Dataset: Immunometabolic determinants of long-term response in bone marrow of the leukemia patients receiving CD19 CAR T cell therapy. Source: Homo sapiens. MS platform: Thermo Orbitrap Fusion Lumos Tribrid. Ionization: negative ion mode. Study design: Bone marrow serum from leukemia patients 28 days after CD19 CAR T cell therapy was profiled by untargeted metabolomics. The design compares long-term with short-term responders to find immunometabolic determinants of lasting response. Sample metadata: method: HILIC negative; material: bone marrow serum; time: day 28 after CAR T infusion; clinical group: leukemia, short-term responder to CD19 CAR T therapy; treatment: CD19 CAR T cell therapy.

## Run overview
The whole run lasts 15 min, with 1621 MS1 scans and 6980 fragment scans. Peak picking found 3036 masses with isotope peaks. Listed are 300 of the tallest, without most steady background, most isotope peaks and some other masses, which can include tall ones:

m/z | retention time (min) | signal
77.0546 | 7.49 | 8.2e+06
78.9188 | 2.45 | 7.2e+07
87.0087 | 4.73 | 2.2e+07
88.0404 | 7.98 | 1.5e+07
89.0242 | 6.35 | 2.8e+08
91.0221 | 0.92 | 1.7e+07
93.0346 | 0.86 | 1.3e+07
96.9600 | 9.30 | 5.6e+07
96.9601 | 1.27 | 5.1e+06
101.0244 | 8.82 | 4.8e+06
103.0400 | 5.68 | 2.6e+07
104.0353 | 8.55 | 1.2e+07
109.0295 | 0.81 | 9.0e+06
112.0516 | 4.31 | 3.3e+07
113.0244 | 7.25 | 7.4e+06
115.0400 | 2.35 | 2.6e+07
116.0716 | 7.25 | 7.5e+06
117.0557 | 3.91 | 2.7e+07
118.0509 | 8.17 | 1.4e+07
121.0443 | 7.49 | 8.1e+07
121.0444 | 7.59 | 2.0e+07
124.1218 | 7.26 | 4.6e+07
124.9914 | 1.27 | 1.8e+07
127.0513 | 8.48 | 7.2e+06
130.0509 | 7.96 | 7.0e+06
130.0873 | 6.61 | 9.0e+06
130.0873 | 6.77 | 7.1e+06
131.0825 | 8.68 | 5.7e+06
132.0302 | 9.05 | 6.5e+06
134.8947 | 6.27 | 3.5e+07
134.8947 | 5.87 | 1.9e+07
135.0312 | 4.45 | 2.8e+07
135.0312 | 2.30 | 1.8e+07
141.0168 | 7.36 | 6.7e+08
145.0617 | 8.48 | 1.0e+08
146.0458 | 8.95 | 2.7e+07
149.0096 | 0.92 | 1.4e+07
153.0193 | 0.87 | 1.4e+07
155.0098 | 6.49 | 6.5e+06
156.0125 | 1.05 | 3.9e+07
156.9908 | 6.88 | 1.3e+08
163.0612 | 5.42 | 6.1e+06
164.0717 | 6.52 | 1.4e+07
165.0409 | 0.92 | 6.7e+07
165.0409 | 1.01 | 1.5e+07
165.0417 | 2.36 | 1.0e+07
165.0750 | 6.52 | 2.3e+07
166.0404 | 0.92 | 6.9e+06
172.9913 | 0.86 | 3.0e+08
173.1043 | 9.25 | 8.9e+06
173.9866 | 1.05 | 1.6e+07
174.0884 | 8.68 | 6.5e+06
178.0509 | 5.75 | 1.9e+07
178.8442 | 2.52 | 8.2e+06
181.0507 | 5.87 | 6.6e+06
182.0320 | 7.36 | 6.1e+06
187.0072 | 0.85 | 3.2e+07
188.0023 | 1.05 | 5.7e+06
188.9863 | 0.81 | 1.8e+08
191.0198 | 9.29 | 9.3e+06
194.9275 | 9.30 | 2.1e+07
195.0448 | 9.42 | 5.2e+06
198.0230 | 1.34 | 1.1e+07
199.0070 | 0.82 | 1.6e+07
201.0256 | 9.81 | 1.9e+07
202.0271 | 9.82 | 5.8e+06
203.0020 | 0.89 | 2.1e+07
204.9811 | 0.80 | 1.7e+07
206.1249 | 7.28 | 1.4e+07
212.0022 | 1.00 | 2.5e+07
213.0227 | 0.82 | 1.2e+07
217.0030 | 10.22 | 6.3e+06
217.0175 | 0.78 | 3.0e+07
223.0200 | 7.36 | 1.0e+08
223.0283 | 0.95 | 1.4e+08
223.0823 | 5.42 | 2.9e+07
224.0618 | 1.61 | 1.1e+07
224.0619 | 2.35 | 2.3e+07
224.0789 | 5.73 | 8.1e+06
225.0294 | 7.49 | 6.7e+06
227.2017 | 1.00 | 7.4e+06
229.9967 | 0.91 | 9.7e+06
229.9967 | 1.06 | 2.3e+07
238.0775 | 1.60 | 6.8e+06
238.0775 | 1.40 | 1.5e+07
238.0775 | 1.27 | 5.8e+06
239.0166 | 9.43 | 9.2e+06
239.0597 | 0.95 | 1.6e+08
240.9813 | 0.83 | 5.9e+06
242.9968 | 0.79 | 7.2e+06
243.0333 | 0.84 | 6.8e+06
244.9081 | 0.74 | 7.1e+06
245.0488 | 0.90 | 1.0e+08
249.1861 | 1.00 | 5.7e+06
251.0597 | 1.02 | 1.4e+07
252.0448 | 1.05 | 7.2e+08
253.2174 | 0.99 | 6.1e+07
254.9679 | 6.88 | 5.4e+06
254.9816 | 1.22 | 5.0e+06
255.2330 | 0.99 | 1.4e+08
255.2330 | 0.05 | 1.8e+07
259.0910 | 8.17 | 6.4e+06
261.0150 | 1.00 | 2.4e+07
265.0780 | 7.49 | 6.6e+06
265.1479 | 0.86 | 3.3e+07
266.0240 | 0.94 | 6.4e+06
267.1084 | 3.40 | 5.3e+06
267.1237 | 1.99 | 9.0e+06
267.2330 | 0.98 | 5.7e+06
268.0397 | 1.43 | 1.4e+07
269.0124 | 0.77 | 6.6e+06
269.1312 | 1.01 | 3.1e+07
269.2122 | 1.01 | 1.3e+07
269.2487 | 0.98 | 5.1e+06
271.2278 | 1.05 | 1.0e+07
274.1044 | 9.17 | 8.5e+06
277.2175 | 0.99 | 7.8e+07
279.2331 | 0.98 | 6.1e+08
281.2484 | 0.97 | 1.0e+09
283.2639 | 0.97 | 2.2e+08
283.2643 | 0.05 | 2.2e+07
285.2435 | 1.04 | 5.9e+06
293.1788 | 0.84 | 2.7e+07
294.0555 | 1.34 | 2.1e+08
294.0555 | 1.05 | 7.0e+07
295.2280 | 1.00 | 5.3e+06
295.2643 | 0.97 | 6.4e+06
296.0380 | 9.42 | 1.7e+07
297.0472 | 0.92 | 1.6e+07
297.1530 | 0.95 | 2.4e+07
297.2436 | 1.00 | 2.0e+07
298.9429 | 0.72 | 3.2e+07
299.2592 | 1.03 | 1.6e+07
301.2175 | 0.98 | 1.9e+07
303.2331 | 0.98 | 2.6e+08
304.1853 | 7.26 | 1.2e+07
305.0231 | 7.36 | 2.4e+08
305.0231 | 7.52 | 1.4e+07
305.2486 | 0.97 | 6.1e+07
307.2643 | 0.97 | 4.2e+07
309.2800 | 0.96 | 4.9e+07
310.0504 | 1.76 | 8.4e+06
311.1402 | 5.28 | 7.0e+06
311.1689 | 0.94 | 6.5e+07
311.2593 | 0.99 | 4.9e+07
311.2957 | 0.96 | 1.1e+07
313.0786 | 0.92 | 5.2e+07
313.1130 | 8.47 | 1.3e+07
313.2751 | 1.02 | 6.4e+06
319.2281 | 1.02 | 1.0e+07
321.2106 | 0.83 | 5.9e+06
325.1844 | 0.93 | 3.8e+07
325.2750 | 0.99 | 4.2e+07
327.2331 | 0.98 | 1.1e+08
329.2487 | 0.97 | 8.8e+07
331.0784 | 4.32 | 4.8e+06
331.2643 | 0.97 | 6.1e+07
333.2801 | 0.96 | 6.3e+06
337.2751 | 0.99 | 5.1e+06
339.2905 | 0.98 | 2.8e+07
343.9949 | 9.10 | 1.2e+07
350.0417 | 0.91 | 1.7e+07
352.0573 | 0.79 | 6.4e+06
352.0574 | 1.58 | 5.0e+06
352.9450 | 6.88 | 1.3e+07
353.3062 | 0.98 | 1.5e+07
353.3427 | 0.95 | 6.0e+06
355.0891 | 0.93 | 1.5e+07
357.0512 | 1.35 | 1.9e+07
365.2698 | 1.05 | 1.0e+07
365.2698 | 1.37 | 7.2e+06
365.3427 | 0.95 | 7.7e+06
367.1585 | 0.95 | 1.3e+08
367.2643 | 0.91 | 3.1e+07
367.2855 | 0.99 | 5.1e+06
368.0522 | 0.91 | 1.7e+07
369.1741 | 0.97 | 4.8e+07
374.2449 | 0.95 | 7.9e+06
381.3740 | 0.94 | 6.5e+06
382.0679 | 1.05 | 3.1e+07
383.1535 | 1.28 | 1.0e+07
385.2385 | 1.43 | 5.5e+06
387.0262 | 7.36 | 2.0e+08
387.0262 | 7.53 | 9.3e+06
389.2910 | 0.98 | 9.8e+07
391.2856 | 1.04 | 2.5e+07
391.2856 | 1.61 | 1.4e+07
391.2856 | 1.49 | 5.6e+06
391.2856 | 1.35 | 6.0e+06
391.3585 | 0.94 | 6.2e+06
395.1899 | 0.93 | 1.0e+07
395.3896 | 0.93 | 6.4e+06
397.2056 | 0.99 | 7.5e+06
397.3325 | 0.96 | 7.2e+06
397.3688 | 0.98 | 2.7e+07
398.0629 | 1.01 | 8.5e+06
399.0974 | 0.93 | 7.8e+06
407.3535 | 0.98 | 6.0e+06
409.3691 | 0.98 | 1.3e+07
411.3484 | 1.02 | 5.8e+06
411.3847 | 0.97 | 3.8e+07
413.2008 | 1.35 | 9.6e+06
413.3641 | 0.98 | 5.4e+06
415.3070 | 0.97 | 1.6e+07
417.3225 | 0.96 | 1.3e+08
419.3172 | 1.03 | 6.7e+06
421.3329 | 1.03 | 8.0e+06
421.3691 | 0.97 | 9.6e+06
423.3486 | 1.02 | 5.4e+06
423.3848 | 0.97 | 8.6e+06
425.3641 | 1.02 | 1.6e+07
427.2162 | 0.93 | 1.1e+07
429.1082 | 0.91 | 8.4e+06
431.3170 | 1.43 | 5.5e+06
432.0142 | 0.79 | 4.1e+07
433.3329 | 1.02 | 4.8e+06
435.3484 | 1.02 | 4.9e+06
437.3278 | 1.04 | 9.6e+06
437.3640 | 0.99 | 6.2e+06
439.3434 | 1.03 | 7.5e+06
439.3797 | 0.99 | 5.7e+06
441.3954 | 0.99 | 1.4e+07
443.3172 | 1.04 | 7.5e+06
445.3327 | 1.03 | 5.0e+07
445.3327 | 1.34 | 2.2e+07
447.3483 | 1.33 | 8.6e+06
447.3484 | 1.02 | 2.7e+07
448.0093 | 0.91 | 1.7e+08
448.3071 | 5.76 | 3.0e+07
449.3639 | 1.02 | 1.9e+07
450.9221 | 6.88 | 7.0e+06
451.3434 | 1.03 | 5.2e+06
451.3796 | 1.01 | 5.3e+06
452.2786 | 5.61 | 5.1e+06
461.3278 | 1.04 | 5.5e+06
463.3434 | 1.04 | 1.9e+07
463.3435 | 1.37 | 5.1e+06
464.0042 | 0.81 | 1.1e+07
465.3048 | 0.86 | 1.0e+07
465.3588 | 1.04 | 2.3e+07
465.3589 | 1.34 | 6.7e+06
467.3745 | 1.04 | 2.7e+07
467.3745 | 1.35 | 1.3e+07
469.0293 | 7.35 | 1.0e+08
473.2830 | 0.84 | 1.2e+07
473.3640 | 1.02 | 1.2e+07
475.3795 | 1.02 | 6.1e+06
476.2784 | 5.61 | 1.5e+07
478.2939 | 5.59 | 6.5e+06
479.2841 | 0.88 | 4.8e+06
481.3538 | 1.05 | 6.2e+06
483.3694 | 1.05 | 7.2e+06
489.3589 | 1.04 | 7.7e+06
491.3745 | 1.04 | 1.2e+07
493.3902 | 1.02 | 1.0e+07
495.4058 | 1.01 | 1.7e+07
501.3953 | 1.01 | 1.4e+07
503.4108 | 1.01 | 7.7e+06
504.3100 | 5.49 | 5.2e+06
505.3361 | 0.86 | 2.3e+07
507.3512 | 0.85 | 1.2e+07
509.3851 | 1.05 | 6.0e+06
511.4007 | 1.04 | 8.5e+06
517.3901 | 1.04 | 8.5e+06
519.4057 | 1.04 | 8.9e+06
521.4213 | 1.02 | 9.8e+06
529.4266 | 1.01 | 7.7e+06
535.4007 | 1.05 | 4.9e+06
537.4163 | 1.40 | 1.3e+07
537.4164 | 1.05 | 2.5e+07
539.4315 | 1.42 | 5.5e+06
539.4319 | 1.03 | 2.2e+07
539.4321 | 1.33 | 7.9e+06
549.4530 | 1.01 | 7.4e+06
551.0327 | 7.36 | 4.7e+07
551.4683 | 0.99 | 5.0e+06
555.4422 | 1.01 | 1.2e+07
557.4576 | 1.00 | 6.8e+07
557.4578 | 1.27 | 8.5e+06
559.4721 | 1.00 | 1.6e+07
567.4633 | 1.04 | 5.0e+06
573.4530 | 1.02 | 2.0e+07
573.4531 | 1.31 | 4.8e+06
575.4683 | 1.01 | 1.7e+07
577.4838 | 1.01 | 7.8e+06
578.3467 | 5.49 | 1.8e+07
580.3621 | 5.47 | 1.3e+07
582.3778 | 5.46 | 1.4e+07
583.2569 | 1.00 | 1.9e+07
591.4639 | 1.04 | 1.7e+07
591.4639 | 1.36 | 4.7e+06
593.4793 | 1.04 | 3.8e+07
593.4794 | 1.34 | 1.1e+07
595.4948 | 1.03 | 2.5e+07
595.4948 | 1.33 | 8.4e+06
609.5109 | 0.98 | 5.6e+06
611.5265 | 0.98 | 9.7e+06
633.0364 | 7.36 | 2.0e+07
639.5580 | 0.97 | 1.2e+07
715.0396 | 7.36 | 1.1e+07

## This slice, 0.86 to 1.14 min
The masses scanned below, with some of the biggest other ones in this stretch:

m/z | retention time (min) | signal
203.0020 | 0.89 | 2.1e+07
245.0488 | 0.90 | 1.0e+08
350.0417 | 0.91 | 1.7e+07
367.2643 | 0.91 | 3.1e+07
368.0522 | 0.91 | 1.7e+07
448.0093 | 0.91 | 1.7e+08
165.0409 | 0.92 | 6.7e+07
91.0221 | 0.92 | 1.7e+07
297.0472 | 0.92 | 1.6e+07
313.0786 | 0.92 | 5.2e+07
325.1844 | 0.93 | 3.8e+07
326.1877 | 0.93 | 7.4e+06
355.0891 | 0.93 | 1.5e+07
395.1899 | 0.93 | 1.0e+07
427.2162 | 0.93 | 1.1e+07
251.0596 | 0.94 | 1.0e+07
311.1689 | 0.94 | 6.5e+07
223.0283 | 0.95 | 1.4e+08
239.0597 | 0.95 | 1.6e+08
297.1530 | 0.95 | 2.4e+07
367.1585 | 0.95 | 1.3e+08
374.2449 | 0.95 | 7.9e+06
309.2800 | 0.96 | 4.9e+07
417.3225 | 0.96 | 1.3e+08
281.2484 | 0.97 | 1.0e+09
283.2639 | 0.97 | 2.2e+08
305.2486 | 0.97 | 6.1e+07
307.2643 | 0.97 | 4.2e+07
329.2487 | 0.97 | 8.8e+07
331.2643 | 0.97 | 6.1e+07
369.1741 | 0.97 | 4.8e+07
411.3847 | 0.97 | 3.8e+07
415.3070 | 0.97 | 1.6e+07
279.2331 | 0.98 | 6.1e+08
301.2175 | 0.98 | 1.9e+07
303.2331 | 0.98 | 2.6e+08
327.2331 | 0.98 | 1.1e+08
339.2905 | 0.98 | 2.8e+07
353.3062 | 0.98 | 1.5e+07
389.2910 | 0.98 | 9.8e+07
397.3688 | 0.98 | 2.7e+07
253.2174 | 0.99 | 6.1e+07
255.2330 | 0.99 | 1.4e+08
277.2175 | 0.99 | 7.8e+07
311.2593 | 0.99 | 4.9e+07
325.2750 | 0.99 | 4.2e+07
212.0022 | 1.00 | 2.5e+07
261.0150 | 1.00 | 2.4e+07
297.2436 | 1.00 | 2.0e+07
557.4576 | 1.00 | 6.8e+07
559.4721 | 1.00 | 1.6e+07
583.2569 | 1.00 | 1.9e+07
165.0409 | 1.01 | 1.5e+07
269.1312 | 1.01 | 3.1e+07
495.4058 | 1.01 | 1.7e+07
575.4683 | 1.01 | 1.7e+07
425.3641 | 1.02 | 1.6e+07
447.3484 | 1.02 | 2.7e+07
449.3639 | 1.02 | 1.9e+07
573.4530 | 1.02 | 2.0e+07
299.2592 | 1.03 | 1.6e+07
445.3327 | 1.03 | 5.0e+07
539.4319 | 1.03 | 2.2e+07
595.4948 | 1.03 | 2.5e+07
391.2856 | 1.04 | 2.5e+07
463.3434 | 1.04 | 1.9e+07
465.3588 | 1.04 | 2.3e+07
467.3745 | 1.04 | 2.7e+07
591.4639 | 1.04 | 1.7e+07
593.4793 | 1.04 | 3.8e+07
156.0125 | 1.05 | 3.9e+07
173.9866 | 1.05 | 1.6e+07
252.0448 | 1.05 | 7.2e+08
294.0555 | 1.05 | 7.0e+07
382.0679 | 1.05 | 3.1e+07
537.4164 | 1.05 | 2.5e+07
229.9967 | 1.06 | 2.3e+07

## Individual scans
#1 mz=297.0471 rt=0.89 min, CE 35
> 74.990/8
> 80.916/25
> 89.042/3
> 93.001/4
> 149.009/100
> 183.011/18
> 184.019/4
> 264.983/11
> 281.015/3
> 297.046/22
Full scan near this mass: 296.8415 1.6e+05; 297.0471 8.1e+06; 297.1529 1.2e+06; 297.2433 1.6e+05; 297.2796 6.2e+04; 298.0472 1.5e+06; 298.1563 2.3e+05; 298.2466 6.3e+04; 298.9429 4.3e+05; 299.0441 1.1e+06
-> Candidate ion formulas, none certain: C10H17O6S2- 0.64. If right, neutral C10H18O6S2, [M-H]-. Assuming C10H17O6S2-: assigned product ions: 183.011 C8H7O3S-, 74.990 C2H3OS-.

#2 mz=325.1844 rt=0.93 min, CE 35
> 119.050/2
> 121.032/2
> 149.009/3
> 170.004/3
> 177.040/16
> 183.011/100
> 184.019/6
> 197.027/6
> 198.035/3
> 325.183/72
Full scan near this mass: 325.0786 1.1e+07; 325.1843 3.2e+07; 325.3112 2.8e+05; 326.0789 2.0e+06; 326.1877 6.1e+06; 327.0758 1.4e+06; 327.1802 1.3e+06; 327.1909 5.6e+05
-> Tentatively 4-dodecan-6-ylbenzenesulfonic acid, CCCCCCC(CCCCC)c1ccc(S(=O)(=O)O)cc1 or a related isomer (C18H30O3S, [M-H]-).
Assigned peaks:
325.183 = precursor
197.027 = C9H9O3S- loss of C9H20
183.011 = C8H7O3S- loss of C10H22

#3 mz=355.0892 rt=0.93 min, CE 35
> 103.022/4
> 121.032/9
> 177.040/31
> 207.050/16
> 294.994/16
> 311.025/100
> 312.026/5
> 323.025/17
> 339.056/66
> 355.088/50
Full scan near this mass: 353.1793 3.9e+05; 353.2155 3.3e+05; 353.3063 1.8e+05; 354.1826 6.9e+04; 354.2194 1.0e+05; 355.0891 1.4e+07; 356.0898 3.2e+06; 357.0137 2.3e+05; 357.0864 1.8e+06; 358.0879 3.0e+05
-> Candidate ion formulas, none certain: C13H15N4O8- 0.19.

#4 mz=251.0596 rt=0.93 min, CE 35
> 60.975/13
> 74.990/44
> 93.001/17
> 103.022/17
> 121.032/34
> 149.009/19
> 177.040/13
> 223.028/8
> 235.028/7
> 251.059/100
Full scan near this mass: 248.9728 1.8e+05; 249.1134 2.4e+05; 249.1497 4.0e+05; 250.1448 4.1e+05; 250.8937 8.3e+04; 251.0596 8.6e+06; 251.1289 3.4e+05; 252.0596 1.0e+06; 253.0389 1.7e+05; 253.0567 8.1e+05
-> Precursor loses C2H4 to 223.028.

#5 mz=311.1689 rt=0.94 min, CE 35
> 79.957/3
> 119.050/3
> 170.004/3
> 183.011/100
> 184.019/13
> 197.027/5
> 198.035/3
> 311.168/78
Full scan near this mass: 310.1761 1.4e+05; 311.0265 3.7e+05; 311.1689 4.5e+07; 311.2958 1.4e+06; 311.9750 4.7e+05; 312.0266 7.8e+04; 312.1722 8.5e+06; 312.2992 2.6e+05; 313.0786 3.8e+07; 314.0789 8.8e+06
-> Likely formula C17H28O3S ([M-H]-, ion C17H27O3S-).
Assigned peaks:
311.168 = precursor
197.027 = C9H9O3S- loss of C8H18
184.019 = C8H8O3S-•
183.011 = C8H7O3S- loss of C9H20
Ranked candidates for C17H28O3S [M-H]-:
4-undecan-3-ylbenzenesulfonic acid, CCCCCCCCC(CC)c1ccc(S(=O)(=O)O)cc1 (0.13)
4-undecan-6-ylbenzenesulfonic acid, CCCCCC(CCCCC)c1ccc(S(=O)(=O)O)cc1 (0.11)
C11-LAS, CCCCCCC(CCCC)c1ccc(S(=O)(=O)O)cc1 (0.07)
4-undecan-2-ylbenzenesulfonic acid, CCCCCCCCCC(C)c1ccc(S(=O)(=O)O)cc1 (0.07)
something else (0.62)

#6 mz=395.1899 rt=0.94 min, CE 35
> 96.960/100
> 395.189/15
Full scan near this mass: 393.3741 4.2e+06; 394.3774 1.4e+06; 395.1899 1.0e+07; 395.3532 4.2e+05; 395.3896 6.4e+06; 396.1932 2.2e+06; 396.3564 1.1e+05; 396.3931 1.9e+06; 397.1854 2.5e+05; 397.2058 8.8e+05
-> [M-H]- of C21H32O5S; best candidate, uncertain: pregnenolone sulfate, CC(=O)C1CCC2C3CC=C4CC(OS(=O)(=O)O)CCC4(C)C3CCC12C. Class: Steroids and steroid derivatives. A better scan would help confirm this.
Assigned peaks:
395.189 = precursor
96.960 = HO4S-
Ranked candidates for C21H32O5S [M-H]-:
pregnenolone sulfate, CC(=O)C1CCC2C3CC=C4CC(OS(=O)(=O)O)CCC4(C)C3CCC12C (0.61)
something else (0.39)

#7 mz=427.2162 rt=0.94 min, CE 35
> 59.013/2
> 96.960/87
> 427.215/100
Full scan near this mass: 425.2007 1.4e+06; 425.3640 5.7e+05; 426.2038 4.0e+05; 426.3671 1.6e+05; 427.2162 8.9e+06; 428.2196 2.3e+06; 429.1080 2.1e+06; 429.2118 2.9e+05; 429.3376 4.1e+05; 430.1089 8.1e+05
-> Ion formula probably C22H35O6S-.
Assigned peaks:
427.215 = precursor
96.960 = HO4S-

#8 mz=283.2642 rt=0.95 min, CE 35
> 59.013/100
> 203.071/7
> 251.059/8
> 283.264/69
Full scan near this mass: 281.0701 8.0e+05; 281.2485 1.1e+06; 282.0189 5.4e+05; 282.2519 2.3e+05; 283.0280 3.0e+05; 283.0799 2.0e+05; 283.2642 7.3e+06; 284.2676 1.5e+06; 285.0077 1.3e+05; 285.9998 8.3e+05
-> Likely formula C18H36O2 ([M-H]-, ion C18H35O2-).
Assigned peaks:
283.264 = precursor
59.013 = C2H3O2-
Ranked candidates for C18H36O2 [M-H]-:
Palmityl acetate, CCCCCCCCCCCCCCCCOC(C)=O (0.21)
something else (0.79)

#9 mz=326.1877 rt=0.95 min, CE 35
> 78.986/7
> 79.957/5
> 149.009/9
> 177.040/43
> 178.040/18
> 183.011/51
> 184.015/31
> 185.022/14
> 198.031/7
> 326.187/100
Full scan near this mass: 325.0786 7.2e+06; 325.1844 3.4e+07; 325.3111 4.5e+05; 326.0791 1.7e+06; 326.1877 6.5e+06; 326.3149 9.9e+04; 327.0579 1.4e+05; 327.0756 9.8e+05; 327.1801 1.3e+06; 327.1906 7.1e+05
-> Ion formula C18H29O3S-; adduct and structure open. What was isolated is the M+1 isotope of that ion.

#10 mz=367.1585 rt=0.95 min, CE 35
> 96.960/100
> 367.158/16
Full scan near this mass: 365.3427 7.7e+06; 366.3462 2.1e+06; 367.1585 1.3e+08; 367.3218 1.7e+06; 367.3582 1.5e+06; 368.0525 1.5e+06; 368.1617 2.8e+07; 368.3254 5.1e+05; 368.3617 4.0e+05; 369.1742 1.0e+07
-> [M-H]- of C19H28O5S; best candidate, uncertain: dehydroepiandrosterone sulfate, CC12CCC3C(CC=C4CC(OS(=O)(=O)O)CCC43C)C1CCC2=O. A better scan would help confirm this.
Assigned peaks:
367.158 = precursor
96.960 = HO4S-
Ranked candidates for C19H28O5S [M-H]-:
dehydroepiandrosterone sulfate, CC12CCC3C(CC=C4CC(OS(=O)(=O)O)CCC43C)C1CCC2=O (0.55)
CC1CC2C(CC=C3CC(OS(=O)(=O)O)CCC32C)C2CCC(=O)C12 (0.07)
testosterone sulfate, CC12CCC(=O)C=C1CCC1C2CCC2(C)C(OS(=O)(=O)O)CCC12 (0.03)
something else (0.35)

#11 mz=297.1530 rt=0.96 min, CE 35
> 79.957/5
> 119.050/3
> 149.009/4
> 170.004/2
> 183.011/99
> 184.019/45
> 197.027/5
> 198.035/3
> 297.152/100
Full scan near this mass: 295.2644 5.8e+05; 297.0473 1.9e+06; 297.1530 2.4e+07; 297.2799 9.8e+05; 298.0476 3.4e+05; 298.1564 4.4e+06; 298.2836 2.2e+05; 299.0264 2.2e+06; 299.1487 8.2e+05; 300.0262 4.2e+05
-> Likely formula C16H26O3S ([M-H]-, ion C16H25O3S-). Class: Benzene and substituted derivatives.
Assigned peaks:
297.152 = precursor
197.027 = C9H9O3S- loss of C7H16
184.019 = C8H8O3S-•
183.011 = C8H7O3S- loss of C8H18
Ranked candidates for C16H26O3S [M-H]-:
4-decan-2-ylbenzenesulfonic acid, CCCCCCCCC(C)c1ccc(S(=O)(=O)O)cc1 (0.23)
4-decan-3-ylbenzenesulfonic acid, CCCCCCCC(CC)c1ccc(S(=O)(=O)O)cc1 (0.06)
C10-LAS, CCCCCCC(CCC)c1ccc(S(=O)(=O)O)cc1 (0.04)
4-decan-5-ylbenzenesulfonic acid, CCCCCC(CCCC)c1ccc(S(=O)(=O)O)cc1 (0.04)
something else (0.63)

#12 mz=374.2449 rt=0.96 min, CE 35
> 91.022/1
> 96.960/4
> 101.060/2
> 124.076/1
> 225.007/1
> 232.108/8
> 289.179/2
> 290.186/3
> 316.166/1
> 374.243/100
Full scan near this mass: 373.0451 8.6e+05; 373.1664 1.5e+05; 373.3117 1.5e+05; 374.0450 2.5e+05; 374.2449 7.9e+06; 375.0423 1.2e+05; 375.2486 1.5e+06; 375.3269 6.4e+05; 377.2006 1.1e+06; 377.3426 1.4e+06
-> Likely formula C21H33N3O3 ([M-H]-, ion C21H32N3O3-).
Assigned peaks:
374.243 = precursor
316.166 = C17H22N3O3- loss of C4H10
290.186 = C16H24N3O2- loss of C5H8O
289.179 = C18H25O3- loss of C3H7N3
232.108 = C12H14N3O2- loss of C9H18O
124.076 = C7H10NO-
101.060 = C5H9O2-
Ranked candidates for C21H33N3O3 [M-H]-:
CC(C)(C)C(=O)Nc1cc(NC(=O)C(C)(C)C)cc(NC(=O)C(C)(C)C)c1 (0.26)
CC(C)(C)C(=O)Nc1ccc(NC(=O)C(C)(C)C)c(NC(=O)C(C)(C)C)c1 (0.08)
CC(C)CC(=O)Nc1cc(NC(=O)C(C)(C)C)cc(NC(=O)C(C)(C)C)c1 (0.04)
CC(C)(C)C(=O)Cc1nc(CC(=O)C(C)(C)C)nc(CC(=O)C(C)(C)C)n1 (in silico) (0.03)
N-[3,5-bis(2-methylbutanoylamino)phenyl]-2-methylbutanamide, CCC(C)C(=O)Nc1cc(NC(=O)C(C)CC)cc(NC(=O)C(C)CC)c1 (0.03)
something else (0.56)

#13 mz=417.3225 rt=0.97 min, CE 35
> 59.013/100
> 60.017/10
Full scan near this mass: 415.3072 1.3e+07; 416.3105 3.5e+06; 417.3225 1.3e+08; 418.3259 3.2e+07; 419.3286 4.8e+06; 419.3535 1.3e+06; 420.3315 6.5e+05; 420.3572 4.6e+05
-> Ion formula C23H45O6-; adduct and structure open.
Assigned peaks:
59.013 = C2H3O2-

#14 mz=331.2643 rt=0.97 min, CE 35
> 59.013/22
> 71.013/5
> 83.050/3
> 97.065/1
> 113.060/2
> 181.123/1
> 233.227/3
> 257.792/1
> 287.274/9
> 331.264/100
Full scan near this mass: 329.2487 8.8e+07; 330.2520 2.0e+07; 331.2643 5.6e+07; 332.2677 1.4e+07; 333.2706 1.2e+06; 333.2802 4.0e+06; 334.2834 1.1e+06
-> Tentatively the lipid FA 22:4 (C22H36O2, [M-H]-).
Assigned peaks:
331.264 = precursor
287.274 = C21H35- loss of CO2
233.227 = C17H29- loss of C5H6O2
181.123 = C11H17O2- loss of C11H18
113.060 = C6H9O2-
97.065 = C6H9O-
83.050 = C5H7O-
71.013 = C3H3O2-
59.013 = C2H3O2-

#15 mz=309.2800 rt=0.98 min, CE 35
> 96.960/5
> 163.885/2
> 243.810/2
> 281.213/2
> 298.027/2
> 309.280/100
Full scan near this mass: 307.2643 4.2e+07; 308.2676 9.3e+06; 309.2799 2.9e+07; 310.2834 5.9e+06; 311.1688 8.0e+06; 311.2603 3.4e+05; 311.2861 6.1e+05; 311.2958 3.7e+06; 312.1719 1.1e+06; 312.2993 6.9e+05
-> Ion formula probably C20H37O2-.

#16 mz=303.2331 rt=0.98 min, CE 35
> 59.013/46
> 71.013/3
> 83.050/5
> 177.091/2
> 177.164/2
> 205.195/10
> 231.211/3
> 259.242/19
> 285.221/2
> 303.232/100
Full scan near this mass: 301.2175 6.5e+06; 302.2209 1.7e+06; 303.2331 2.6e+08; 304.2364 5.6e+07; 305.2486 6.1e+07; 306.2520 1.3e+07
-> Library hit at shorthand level: FA 20:4 | C20H32O2 | [M-H]-.
Assigned peaks:
303.232 = precursor
285.221 = C20H29O- loss of H2O
259.242 = C19H31- loss of CO2
231.211 = C17H27- loss of C3H4O2
205.195 = C15H25- loss of C5H6O2
177.164 = C13H21- loss of C7H10O2
177.091 = C11H13O2- loss of C9H18
83.050 = C5H7O-
71.013 = C3H3O2-
59.013 = C2H3O2-

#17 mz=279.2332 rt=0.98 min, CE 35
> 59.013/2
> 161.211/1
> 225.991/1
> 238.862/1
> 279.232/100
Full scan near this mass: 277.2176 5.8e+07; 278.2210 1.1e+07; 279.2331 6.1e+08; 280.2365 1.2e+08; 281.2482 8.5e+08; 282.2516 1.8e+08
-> Ion formula probably C18H31O2-. Possibly formed in the source.
Assigned peaks:
279.232 = precursor
59.013 = C2H3O2-

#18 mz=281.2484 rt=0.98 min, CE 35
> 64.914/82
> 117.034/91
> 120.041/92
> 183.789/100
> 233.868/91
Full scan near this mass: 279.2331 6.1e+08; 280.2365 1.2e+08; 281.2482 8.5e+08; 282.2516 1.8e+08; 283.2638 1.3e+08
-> Ion formula probably C18H33O2-. A better scan would help confirm this. Much of the strong signal is not assigned to this ion.

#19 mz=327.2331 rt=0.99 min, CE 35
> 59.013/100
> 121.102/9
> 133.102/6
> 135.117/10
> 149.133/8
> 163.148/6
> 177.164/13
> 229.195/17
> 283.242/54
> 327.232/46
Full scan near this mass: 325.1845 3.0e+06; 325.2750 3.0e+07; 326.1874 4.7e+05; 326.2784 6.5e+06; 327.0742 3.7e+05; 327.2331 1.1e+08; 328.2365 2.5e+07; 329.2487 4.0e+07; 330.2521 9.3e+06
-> [M-H]- of FA 22:6, C22H32O2; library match, given at the level the spectrum supports. Double-bond position and branching are not determined.
Assigned peaks:
327.232 = precursor
283.242 = C21H31- loss of CO2
229.195 = C17H25- loss of C5H6O2
177.164 = C13H21- loss of C9H10O2
163.148 = C12H19- loss of C10H12O2
149.133 = C11H17- loss of C11H14O2
135.117 = C10H15- loss of C12H16O2
133.102 = C10H13- loss of C12H18O2
121.102 = C9H13-
59.013 = C2H3O2-

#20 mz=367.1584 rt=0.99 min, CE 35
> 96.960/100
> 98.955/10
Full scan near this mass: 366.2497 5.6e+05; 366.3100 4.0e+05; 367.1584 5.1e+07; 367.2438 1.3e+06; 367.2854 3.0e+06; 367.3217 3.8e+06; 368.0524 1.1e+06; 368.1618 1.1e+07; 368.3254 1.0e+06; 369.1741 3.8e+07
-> Likely dehydroepiandrosterone sulfate, CC12CCC3C(CC=C4CC(OS(=O)(=O)O)CCC43C)C1CCC2=O or a close isomer (C19H28O5S, [M-H]-).
Assigned peaks:
96.960 = HO4S-
Ranked candidates for C19H28O5S [M-H]-:
dehydroepiandrosterone sulfate, CC12CCC3C(CC=C4CC(OS(=O)(=O)O)CCC43C)C1CCC2=O (0.41)
CC1CC2C(CC=C3CC(OS(=O)(=O)O)CCC32C)C2CCC(=O)C12 (0.04)
something else (0.55)

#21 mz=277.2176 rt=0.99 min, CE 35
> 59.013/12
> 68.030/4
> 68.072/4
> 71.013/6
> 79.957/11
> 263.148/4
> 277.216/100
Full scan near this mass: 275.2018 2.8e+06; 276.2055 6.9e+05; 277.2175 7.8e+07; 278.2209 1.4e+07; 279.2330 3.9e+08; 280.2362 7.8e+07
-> Ion formula probably C18H29O2-. Another ion of the same compound would help confirm this.

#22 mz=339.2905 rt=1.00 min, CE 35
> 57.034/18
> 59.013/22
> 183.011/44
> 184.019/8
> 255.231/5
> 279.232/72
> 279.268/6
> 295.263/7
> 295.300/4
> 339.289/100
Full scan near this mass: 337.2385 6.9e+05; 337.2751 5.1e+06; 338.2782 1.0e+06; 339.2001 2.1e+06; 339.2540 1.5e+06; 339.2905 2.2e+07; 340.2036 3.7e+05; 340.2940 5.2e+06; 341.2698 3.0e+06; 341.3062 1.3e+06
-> Likely formula C21H40O3 ([M-H]-, ion C21H39O3-).
Assigned peaks:
339.289 = precursor
295.300 = C20H39O- loss of CO2
295.263 = C19H35O2- loss of C2H4O
279.268 = C19H35O- loss of C2H4O2
279.232 = C18H31O2- loss of C3H8O
255.231 = C16H31O2- loss of C5H8O
59.013 = C2H3O2-
57.034 = C3H5O-

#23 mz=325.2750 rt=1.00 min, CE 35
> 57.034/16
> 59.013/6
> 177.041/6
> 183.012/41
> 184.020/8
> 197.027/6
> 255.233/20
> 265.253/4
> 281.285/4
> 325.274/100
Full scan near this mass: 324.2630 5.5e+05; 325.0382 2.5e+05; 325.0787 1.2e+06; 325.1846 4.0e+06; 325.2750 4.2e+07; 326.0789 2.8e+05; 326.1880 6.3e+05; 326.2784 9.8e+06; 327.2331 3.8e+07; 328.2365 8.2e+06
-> Ion formula probably C20H37O3-.

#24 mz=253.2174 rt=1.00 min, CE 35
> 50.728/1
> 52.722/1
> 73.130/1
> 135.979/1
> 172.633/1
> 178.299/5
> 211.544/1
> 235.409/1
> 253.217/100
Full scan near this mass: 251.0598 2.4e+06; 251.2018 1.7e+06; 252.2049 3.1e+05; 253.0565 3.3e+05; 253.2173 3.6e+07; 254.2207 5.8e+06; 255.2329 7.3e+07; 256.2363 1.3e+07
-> Ion formula probably C16H29O2-. Another ion of the same compound would help confirm this.

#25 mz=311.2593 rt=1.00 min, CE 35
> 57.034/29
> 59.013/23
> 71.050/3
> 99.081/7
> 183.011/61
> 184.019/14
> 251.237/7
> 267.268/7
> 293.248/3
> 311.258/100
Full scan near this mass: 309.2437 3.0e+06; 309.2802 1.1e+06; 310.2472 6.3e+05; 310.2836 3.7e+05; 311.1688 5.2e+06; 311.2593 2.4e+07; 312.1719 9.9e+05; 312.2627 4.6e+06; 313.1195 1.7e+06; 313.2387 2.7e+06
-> Ion formula C19H35O3-; adduct and structure open.

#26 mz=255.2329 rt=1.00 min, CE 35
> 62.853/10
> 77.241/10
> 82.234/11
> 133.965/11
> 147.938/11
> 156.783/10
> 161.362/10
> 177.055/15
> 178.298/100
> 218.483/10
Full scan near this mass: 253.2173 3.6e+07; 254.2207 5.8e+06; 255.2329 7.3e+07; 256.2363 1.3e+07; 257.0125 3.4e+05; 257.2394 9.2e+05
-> Ion formula C16H31O2-; adduct and structure open. Much of the strong signal is not assigned to this ion.

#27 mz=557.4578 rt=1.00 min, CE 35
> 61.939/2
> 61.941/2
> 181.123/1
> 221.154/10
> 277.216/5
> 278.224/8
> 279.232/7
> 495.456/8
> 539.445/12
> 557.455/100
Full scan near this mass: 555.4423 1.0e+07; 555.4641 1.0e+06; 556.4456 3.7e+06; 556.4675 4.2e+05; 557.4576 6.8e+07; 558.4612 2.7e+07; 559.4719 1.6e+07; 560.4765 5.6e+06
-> Ion formula C36H61O4-; adduct and structure open.
Assigned peaks:
557.455 = precursor
539.445 = C36H59O3- loss of H2O
495.456 = C35H59O- loss of CH2O3
279.232 = C18H31O2-
278.224 = C18H30O2-•
277.216 = C18H29O2-
221.154 = C14H21O2-
181.123 = C11H17O2-

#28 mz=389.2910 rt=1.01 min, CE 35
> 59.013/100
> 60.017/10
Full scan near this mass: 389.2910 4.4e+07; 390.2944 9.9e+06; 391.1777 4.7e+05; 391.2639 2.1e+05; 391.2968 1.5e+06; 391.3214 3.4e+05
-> Ion formula probably C21H41O6-.
Assigned peaks:
59.013 = C2H3O2-

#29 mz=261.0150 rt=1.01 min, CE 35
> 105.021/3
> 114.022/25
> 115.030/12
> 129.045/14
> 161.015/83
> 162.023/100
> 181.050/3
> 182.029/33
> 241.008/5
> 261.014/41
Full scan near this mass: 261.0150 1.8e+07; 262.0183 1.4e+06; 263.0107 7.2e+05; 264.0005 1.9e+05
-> Tentatively 6-(difluoromethoxy)-2-methylsulfonyl-1H-benzimidazole, CS(=O)(=O)c1nc2ccc(OC(F)F)cc2[nH]1 or a related isomer (C9H8F2N2O3S, [M-H]-).
Assigned peaks:
261.014 = precursor
241.008 = C9H6FN2O3S- loss of HF
182.029 = C8H4F2N2O-•
129.045 = C8H5N2- loss of CH2F2O3S
Ranked candidates for C9H8F2N2O3S [M-H]-:
6-(difluoromethoxy)-2-methylsulfonyl-1H-benzimidazole, CS(=O)(=O)c1nc2ccc(OC(F)F)cc2[nH]1 (0.41)
something else (0.59)

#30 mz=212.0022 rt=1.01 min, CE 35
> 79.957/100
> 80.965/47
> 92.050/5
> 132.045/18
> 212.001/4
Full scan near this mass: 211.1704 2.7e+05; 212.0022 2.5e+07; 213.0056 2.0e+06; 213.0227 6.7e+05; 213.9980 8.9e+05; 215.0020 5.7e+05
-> Likely formula C8H7NO4S ([M-H]-, ion C8H6NO4S-).
Assigned peaks:
212.001 = precursor
132.045 = C8H6NO- loss of SO3
92.050 = C6H6N- loss of C2O4S
80.965 = HO3S- loss of C8H5NO

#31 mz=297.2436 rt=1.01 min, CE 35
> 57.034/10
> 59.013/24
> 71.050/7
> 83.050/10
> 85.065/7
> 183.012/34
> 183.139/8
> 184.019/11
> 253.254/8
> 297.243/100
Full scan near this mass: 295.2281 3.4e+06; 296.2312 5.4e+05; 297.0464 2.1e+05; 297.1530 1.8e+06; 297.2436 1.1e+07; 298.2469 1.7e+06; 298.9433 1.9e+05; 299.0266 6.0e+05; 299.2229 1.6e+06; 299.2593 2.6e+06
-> Ion formula C18H33O3-; adduct and structure open.
Assigned peaks:
297.243 = precursor
183.139 = C11H19O2- loss of C7H14O
85.065 = C5H9O-
83.050 = C5H7O-
71.050 = C4H7O-
59.013 = C2H3O2-
57.034 = C3H5O-

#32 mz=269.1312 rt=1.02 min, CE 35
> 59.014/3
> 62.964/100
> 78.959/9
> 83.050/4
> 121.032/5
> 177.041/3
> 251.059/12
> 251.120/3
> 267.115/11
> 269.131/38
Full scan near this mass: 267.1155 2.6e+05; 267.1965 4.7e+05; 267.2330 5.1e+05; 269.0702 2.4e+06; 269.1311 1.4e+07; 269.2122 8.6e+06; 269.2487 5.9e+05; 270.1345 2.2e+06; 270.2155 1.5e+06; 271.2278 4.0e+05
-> Likely formula C14H23O3P ([M-H]-, ion C14H22O3P-).
Assigned peaks:
269.131 = precursor
78.959 = O3P- loss of C14H22
Ranked candidates for C14H23O3P [M-H]-:
(2,4-ditert-butylphenyl) dihydrogen phosphite, CC(C)(C)c1ccc(OP(O)O)c(C(C)(C)C)c1 (0.06)
8-phenyloctyl dihydrogen phosphite, OP(O)OCCCCCCCCc1ccccc1 (0.05)
something else (0.89)

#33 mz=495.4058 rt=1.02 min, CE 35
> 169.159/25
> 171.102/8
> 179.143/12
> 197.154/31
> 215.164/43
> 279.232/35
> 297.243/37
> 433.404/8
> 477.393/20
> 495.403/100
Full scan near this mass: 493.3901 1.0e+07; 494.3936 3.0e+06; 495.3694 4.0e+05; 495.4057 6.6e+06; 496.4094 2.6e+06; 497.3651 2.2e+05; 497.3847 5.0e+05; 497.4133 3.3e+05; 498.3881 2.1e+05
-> Ion formula C30H55O5-; adduct and structure open.
Assigned peaks:
495.403 = precursor
477.393 = C30H53O4- loss of H2O
433.404 = C29H53O2- loss of CH2O3
297.243 = C18H33O3- loss of C12H22O2
279.232 = C18H31O2-
215.164 = C12H23O3-
197.154 = C12H21O2-
179.143 = C12H19O-
171.102 = C9H15O3-
169.159 = C11H21O-

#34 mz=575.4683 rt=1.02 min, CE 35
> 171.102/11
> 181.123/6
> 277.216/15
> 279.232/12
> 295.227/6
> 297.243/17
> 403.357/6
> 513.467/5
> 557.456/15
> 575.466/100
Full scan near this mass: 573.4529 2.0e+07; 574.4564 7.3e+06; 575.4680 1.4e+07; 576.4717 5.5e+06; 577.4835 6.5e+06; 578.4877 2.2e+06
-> Likely formula C36H64O5 ([M-H]-, ion C36H63O5-).
Assigned peaks:
575.466 = precursor
513.467 = C35H61O2- loss of CH2O3
297.243 = C18H33O3-
295.227 = C18H31O3-
279.232 = C18H31O2-
277.216 = C18H29O2-
181.123 = C11H17O2-
171.102 = C9H15O3-

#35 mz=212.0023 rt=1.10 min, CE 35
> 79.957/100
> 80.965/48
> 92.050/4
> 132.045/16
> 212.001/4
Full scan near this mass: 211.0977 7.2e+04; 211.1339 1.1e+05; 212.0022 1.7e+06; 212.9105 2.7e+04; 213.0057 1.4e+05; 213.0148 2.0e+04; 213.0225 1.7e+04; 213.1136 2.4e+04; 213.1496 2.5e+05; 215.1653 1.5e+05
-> Likely formula C8H7NO4S ([M-H]-, ion C8H6NO4S-).
Assigned peaks:
212.001 = precursor
132.045 = C8H6NO- loss of SO3
92.050 = C6H6N- loss of C2O4S
80.965 = HO3S- loss of C8H5NO

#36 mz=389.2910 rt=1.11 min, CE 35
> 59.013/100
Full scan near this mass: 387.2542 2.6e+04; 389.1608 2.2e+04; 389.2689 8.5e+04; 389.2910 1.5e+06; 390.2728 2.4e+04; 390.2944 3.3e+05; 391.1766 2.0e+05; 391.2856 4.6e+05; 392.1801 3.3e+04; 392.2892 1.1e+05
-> Ion formula C21H41O6-; adduct and structure open. A better scan would help confirm this.
Assigned peaks:
59.013 = C2H3O2-

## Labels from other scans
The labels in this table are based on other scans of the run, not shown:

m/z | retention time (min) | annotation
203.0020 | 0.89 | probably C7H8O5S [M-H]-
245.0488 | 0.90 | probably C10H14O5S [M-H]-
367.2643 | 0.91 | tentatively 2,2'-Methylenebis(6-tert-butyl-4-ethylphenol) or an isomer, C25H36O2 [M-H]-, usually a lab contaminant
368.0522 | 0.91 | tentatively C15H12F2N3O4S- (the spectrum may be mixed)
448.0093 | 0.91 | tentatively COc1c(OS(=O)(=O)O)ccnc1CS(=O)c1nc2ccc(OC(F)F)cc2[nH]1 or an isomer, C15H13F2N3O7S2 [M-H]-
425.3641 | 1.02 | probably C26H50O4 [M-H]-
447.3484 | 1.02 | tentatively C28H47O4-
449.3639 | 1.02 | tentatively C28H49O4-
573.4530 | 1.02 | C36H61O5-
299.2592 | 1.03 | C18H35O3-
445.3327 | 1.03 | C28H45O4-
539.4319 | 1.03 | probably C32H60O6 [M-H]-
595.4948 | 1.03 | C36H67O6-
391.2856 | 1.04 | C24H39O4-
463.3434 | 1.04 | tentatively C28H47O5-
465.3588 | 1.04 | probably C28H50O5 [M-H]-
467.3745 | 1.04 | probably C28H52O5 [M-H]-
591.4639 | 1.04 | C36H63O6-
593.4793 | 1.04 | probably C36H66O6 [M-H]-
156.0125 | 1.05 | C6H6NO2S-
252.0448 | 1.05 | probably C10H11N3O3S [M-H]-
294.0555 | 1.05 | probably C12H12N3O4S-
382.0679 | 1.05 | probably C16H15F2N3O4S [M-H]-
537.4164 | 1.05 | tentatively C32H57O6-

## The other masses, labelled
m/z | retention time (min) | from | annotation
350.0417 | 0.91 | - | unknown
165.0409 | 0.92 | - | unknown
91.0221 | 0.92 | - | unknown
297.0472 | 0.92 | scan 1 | unknown
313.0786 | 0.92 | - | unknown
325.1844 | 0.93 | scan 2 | tentatively 4-dodecan-6-ylbenzenesulfonic acid or an isomer, C18H30O3S [M-H]-, usually a lab contaminant
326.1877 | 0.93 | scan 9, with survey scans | probably an isotope peak of 325.1844
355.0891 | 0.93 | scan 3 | unknown
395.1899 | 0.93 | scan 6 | tentatively pregnenolone sulfate, C21H32O5S [M-H]-
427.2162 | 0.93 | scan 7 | tentatively C22H35O6S-
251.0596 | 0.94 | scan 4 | unknown
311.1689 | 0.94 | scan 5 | probably C17H28O3S [M-H]-
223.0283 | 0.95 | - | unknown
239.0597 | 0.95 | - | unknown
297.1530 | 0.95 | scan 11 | probably C16H26O3S [M-H]-
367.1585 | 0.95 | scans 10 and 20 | likely dehydroepiandrosterone sulfate or an isomer, C19H28O5S [M-H]-
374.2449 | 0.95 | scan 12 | probably C21H33N3O3 [M-H]-
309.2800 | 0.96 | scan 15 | tentatively C20H37O2-
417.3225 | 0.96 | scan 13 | C23H45O6-
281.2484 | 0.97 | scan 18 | tentatively C18H33O2- (the spectrum may be mixed)
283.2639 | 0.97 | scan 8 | probably C18H36O2 [M-H]-
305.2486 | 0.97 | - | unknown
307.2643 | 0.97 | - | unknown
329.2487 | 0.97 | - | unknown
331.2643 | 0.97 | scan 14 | tentatively FA 22:4, C22H36O2 [M-H]-
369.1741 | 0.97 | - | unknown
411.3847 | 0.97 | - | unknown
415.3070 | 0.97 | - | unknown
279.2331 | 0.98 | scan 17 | tentatively C18H31O2-
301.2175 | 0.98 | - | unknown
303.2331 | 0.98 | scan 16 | putatively FA 20:4, C20H32O2 [M-H]-
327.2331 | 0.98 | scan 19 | putatively FA 22:6, C22H32O2 [M-H]-
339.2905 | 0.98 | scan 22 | probably C21H40O3 [M-H]-
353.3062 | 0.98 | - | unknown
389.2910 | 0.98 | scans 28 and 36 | tentatively C21H41O6-
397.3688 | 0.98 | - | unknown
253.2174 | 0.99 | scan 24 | tentatively C16H29O2-
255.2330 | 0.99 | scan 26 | probably C16H31O2- (the spectrum may be mixed)
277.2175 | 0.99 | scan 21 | tentatively C18H29O2-
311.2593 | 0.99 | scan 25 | probably C19H35O3-
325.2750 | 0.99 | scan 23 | tentatively C20H37O3-
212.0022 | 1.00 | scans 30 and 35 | probably C8H7NO4S [M-H]-
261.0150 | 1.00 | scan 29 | tentatively 6-(difluoromethoxy)-2-methylsulfonyl-1H-benzimidazole or an isomer, C9H8F2N2O3S [M-H]-
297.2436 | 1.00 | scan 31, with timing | C18H33O3-, probably an in-source fragment of the molecule that gives 575.4683 (C36H64O5)
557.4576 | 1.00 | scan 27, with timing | probably [M-H-H2O]- of the molecule that gives 575.4683 (C36H64O5)
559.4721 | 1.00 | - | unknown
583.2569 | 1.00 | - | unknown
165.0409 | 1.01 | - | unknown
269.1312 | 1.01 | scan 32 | probably C14H23O3P [M-H]-
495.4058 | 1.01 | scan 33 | C30H55O5-
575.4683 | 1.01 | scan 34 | probably C36H64O5 [M-H]-
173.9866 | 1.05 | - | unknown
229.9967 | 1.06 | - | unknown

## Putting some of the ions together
- At 1.01 min, 3 masses probably come from one molecule, C36H64O5: 575.4683 [M-H]-, 557.4576 [M-H-H2O]- and 297.2436 fragment.